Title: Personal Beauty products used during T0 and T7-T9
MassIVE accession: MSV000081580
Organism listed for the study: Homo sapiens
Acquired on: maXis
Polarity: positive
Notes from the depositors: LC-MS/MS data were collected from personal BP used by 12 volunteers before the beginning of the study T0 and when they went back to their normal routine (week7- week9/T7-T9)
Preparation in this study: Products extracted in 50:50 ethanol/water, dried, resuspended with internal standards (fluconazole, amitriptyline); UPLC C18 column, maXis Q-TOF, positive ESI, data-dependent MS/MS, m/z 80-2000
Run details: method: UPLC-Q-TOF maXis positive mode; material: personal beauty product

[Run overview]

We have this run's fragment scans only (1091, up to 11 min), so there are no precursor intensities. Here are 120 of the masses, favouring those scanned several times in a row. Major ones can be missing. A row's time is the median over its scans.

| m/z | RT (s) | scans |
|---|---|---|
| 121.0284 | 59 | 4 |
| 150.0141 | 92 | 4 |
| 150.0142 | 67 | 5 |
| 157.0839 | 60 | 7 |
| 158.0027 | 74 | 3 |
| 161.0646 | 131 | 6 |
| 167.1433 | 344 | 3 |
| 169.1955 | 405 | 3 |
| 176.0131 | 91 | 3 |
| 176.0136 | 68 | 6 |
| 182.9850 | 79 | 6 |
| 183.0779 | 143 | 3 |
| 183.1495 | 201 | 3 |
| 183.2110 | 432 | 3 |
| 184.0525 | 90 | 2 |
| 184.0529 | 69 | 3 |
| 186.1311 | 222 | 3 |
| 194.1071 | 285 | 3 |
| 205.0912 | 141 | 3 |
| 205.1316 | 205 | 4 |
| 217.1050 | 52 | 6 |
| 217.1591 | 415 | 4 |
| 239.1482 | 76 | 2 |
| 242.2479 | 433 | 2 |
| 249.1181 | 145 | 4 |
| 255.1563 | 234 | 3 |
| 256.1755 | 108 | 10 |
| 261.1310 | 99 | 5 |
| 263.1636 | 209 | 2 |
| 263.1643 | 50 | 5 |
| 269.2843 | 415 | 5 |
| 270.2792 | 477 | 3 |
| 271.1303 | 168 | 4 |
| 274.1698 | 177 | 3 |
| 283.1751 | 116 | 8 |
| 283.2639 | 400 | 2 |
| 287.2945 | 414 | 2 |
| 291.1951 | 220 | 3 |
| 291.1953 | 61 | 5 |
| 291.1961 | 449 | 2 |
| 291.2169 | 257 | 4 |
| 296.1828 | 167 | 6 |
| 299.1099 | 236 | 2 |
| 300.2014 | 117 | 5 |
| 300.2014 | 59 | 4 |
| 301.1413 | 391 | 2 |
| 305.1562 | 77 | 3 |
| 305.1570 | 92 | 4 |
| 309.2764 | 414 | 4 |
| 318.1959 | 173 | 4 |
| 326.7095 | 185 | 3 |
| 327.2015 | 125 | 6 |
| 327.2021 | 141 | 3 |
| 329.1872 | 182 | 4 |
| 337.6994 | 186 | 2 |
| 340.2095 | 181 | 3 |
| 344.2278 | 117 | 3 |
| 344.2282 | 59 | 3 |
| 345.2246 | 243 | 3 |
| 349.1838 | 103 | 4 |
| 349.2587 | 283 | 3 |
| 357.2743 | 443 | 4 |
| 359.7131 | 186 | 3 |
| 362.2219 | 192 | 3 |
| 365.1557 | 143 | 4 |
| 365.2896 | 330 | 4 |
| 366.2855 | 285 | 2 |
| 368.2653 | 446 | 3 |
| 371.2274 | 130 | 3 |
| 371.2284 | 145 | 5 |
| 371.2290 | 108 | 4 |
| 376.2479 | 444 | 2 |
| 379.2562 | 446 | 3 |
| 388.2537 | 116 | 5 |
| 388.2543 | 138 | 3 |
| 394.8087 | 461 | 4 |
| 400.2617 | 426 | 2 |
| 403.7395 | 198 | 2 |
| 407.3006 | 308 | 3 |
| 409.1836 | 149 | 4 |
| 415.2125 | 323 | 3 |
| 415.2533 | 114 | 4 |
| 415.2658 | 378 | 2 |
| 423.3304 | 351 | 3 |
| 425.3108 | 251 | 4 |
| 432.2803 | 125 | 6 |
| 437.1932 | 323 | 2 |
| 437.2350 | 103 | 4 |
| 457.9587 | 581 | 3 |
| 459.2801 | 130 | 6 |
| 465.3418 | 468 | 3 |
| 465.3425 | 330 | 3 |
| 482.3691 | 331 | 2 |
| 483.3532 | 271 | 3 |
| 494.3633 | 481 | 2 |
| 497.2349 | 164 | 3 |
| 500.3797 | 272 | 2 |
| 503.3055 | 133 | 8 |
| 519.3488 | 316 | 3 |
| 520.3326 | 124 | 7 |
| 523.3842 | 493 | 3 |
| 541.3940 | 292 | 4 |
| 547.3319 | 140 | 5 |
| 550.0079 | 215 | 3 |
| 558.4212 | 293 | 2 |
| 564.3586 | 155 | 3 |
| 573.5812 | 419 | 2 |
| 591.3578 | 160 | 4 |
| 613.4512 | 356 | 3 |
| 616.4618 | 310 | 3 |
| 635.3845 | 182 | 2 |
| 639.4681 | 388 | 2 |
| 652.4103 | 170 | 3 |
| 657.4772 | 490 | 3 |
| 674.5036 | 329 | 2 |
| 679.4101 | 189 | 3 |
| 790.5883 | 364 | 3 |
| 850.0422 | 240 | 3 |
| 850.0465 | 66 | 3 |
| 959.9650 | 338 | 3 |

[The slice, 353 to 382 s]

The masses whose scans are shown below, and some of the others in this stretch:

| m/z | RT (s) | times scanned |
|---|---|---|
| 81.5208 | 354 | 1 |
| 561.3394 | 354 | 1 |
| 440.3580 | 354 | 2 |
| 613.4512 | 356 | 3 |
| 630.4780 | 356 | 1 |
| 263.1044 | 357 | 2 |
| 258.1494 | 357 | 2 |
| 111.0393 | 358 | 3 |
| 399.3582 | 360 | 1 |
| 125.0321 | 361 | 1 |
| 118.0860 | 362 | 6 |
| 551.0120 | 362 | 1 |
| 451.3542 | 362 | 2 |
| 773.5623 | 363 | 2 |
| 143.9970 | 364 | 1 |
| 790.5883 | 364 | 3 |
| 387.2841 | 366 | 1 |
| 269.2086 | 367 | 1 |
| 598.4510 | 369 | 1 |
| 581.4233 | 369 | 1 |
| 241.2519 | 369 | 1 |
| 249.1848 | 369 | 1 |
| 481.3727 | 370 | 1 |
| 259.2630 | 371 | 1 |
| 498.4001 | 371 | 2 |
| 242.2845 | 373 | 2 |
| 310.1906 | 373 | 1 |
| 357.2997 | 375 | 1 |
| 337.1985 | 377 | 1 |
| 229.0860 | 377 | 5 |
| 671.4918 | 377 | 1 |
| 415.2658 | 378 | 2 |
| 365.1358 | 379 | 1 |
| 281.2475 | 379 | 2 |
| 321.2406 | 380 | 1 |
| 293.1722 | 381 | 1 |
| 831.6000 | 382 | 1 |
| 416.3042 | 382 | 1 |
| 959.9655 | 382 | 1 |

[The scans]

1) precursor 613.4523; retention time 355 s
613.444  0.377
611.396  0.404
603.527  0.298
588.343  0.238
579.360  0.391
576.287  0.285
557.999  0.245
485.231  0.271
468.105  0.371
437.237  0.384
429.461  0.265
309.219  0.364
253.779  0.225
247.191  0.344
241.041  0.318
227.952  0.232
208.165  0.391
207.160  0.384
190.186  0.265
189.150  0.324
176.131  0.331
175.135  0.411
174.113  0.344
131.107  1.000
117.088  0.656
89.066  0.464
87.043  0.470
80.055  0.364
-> Low-mass fragments fit 87.043 C4H7O2+. No formula scored well. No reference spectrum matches.

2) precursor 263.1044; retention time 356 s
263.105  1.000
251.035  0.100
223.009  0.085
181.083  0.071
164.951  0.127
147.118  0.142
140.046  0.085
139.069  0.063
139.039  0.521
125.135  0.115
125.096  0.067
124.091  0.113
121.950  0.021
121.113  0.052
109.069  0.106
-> The ion is C16H16NaO2+. This ion alone may not settle the call.

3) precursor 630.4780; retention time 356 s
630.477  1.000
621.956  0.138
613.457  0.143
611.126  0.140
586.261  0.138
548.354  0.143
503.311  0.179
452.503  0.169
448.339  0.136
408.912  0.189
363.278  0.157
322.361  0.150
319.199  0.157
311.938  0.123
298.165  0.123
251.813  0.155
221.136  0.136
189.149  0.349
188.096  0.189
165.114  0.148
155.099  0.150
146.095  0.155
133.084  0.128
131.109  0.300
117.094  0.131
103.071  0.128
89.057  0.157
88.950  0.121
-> Ion formula probably C31H68NO11+. The call may need more than this one scan. Some main peaks are unassigned, so the spectrum may be mixed.

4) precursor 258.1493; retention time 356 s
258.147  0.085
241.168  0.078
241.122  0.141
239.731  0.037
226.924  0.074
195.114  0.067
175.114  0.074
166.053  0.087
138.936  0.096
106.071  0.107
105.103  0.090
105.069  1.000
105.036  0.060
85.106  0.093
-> The ion is C16H20NO2+. Confidence 0.98.
Assigned peaks:
105.069 C8H9+
241.122 C16H17O2+
258.147 C16H20NO2+ precursor

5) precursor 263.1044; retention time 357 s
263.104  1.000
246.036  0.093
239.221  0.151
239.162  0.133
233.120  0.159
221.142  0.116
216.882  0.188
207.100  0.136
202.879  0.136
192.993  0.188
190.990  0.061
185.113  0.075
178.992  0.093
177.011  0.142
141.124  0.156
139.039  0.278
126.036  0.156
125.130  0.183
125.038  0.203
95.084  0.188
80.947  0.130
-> The ion is C16H16NaO2+. This ion alone may not settle the call. Some main peaks are unassigned, so the spectrum may be mixed.

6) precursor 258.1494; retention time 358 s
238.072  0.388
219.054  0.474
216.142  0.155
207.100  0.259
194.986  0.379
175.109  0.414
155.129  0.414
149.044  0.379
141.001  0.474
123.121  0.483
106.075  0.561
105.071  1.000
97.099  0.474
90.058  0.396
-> The ion is C16H20NO2+. A better scan would help confirm this. Some main peaks are unassigned, so the spectrum may be mixed.

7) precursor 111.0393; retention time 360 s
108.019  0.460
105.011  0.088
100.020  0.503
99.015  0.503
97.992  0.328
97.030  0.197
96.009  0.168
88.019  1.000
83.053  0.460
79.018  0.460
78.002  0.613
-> No formula scored well. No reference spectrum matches.

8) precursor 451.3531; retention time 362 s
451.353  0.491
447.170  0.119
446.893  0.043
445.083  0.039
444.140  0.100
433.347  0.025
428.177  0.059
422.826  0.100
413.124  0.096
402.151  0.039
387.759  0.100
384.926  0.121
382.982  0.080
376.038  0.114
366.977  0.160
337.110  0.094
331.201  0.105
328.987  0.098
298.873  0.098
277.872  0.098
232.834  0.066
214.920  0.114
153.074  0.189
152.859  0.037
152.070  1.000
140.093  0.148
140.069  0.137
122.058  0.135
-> Ion formula probably C26H47N2O4+.

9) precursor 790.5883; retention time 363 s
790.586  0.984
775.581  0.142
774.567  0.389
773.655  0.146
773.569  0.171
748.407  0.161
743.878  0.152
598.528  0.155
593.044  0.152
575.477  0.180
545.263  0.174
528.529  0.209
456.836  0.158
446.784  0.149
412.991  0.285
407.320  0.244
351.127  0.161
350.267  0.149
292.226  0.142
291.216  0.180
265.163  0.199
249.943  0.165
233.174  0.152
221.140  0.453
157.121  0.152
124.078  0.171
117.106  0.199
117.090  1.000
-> Ion formula probably C39H84NO14+. The call may need more than this one scan.

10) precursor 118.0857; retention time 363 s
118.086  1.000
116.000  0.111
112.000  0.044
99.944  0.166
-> Ion formula probably C5H12NO2+. A better scan would help confirm this.

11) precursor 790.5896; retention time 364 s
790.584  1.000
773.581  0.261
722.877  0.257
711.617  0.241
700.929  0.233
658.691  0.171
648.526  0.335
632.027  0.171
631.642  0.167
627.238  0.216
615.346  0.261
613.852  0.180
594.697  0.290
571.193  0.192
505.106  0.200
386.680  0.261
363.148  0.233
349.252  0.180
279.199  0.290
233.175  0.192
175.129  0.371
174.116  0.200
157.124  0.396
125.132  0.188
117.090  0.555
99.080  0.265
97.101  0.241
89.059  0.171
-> Ion formula probably C39H84NO14+. The call may need more than this one scan.

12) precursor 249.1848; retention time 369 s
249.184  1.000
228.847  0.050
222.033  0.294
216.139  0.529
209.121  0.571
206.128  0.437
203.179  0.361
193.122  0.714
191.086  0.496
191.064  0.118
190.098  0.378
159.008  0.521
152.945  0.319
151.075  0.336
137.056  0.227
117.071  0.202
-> Losses from the precursor: CH2O2 to 203.179, C4H8 to 193.122. No formula scored well. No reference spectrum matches.

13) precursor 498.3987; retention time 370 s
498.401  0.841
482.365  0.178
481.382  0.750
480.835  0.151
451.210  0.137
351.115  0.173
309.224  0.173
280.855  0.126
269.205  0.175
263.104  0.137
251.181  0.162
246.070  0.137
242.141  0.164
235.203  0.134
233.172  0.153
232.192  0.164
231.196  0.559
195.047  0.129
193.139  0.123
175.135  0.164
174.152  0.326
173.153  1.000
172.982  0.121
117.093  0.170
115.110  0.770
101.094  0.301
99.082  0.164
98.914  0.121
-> The ion is C25H56NO8+. A better scan would help confirm this.

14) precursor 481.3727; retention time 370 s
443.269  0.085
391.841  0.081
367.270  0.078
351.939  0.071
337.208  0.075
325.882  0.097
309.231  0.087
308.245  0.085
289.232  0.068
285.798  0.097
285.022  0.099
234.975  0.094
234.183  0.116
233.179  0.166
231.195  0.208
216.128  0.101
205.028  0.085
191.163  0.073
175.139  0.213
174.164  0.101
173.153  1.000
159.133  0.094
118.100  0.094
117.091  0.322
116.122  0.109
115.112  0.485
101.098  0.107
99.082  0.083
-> The ion is C25H53O8+. This ion alone may not settle the call. Confidence 0.95.
Assigned peaks:
99.082 C6H11O+
115.112 C7H15O+
117.091 C6H13O2+
173.153 C10H21O2+
191.163 C10H23O3+
231.195 C13H27O3+
367.270 C18H39O7+

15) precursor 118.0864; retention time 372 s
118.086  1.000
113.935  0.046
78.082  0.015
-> Ion formula probably C5H12NO2+. A better scan would help confirm this.

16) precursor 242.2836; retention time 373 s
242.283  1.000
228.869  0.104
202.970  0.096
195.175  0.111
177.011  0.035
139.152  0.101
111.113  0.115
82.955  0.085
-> Ion formula probably C16H36N+.

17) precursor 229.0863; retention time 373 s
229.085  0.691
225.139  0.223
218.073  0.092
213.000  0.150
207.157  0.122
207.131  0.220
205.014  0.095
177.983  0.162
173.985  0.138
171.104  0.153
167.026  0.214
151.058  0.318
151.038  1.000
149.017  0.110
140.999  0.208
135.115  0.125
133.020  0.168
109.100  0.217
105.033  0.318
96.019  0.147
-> C14H13O3+; most likely C14H12O3 as [M+H]+. No structure assigned.

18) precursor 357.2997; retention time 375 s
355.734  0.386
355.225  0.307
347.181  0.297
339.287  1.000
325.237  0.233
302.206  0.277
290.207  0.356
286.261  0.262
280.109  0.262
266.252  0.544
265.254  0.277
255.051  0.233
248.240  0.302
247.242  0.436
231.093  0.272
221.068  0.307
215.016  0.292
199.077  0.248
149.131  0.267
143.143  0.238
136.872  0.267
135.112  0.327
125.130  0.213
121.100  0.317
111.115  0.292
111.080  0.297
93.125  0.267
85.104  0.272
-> The ion is C21H41O4+. Some main peaks are unassigned, so the spectrum may be mixed.

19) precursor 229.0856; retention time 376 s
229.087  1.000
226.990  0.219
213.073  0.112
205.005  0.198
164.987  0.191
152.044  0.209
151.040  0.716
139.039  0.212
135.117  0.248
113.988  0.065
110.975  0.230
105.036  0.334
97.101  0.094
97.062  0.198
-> C14H13O3+; most likely C14H12O3 as [M+H]+. No structure assigned.

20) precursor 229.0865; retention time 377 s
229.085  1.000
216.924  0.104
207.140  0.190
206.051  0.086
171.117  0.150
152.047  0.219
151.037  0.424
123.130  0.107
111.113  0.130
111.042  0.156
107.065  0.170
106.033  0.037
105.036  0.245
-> C14H13O3+; most likely C14H12O3 as [M+H]+. No structure assigned. Some main peaks are unassigned, so the spectrum may be mixed.

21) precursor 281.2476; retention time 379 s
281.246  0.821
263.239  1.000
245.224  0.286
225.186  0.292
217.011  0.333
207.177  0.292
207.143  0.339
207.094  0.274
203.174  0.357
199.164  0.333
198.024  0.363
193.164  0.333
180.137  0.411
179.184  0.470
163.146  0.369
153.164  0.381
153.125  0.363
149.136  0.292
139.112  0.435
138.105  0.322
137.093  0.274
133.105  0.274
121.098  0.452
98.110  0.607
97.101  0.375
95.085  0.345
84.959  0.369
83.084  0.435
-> The ion is C18H33O2+. Some main peaks are unassigned, so the spectrum may be mixed.

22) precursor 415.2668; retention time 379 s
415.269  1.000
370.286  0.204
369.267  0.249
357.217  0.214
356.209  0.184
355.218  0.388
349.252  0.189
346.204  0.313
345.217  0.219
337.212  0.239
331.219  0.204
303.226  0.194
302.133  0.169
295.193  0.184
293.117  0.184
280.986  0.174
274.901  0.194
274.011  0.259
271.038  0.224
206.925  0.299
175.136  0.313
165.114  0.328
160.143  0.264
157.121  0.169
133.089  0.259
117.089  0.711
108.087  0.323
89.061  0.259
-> Low-mass fragments fit 160.143 C7H18N3O+, 89.061 C4H9O2+. Often a marker: 89.061 (polyethylene glycol unit); isomers are possible. No formula scored well. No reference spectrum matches.

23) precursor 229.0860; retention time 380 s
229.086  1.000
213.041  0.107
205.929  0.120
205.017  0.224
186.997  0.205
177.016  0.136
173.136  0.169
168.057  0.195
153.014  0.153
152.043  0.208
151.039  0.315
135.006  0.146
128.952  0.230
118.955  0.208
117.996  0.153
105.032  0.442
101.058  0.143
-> C14H13O3+; most likely C14H12O3 as [M+H]+. No structure assigned.

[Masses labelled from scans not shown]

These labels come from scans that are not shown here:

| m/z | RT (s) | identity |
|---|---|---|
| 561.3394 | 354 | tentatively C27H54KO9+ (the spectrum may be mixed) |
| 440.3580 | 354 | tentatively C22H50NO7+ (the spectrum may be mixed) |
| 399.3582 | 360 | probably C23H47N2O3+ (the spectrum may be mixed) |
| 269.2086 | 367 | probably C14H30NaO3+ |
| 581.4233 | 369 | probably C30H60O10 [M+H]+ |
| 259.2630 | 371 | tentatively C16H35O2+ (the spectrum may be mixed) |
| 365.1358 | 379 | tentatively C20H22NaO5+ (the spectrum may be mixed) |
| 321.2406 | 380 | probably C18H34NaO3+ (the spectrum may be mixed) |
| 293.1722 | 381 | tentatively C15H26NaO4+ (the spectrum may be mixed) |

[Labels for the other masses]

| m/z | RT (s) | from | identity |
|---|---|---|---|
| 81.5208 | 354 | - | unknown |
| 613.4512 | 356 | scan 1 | unknown |
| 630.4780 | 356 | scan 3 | tentatively C31H68NO11+ (the spectrum may be mixed) |
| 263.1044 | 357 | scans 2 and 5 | probably C16H16NaO2+ |
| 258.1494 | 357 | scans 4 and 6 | C16H20NO2+ |
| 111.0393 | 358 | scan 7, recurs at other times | unknown (perhaps background, or a peak's tail) |
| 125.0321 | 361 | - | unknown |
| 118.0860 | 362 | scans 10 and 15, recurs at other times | tentatively C5H12NO2+ (perhaps background, or a peak's tail) |
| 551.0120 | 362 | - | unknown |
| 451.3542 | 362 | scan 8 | tentatively C26H47N2O4+ |
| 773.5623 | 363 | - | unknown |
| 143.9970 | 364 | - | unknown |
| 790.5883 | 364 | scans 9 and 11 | tentatively C39H84NO14+ |
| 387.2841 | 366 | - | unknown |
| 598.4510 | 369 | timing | probably [M+NH4]+ of the molecule that gives 581.4233 (C30H60O10) |
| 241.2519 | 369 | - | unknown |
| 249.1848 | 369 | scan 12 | unknown |
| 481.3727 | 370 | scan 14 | probably C25H53O8+ |
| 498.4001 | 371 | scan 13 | probably C25H56NO8+ |
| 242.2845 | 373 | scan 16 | tentatively C16H36N+ |
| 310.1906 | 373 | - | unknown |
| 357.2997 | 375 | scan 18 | probably C21H41O4+ (the spectrum may be mixed) |
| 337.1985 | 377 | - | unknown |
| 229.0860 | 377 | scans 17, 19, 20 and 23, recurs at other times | probably C14H12O3 [M+H]+ (perhaps background, or a peak's tail) |
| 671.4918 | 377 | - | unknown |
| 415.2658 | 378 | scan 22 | unknown |
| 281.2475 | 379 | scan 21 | probably C18H33O2+ (the spectrum may be mixed) |
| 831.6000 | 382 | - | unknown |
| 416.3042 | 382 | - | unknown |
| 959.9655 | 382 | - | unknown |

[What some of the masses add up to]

- At 369 s, 2 masses probably come from one molecule, C30H60O10: 581.4233 [M+H]+ and 598.4510 [M+NH4]+.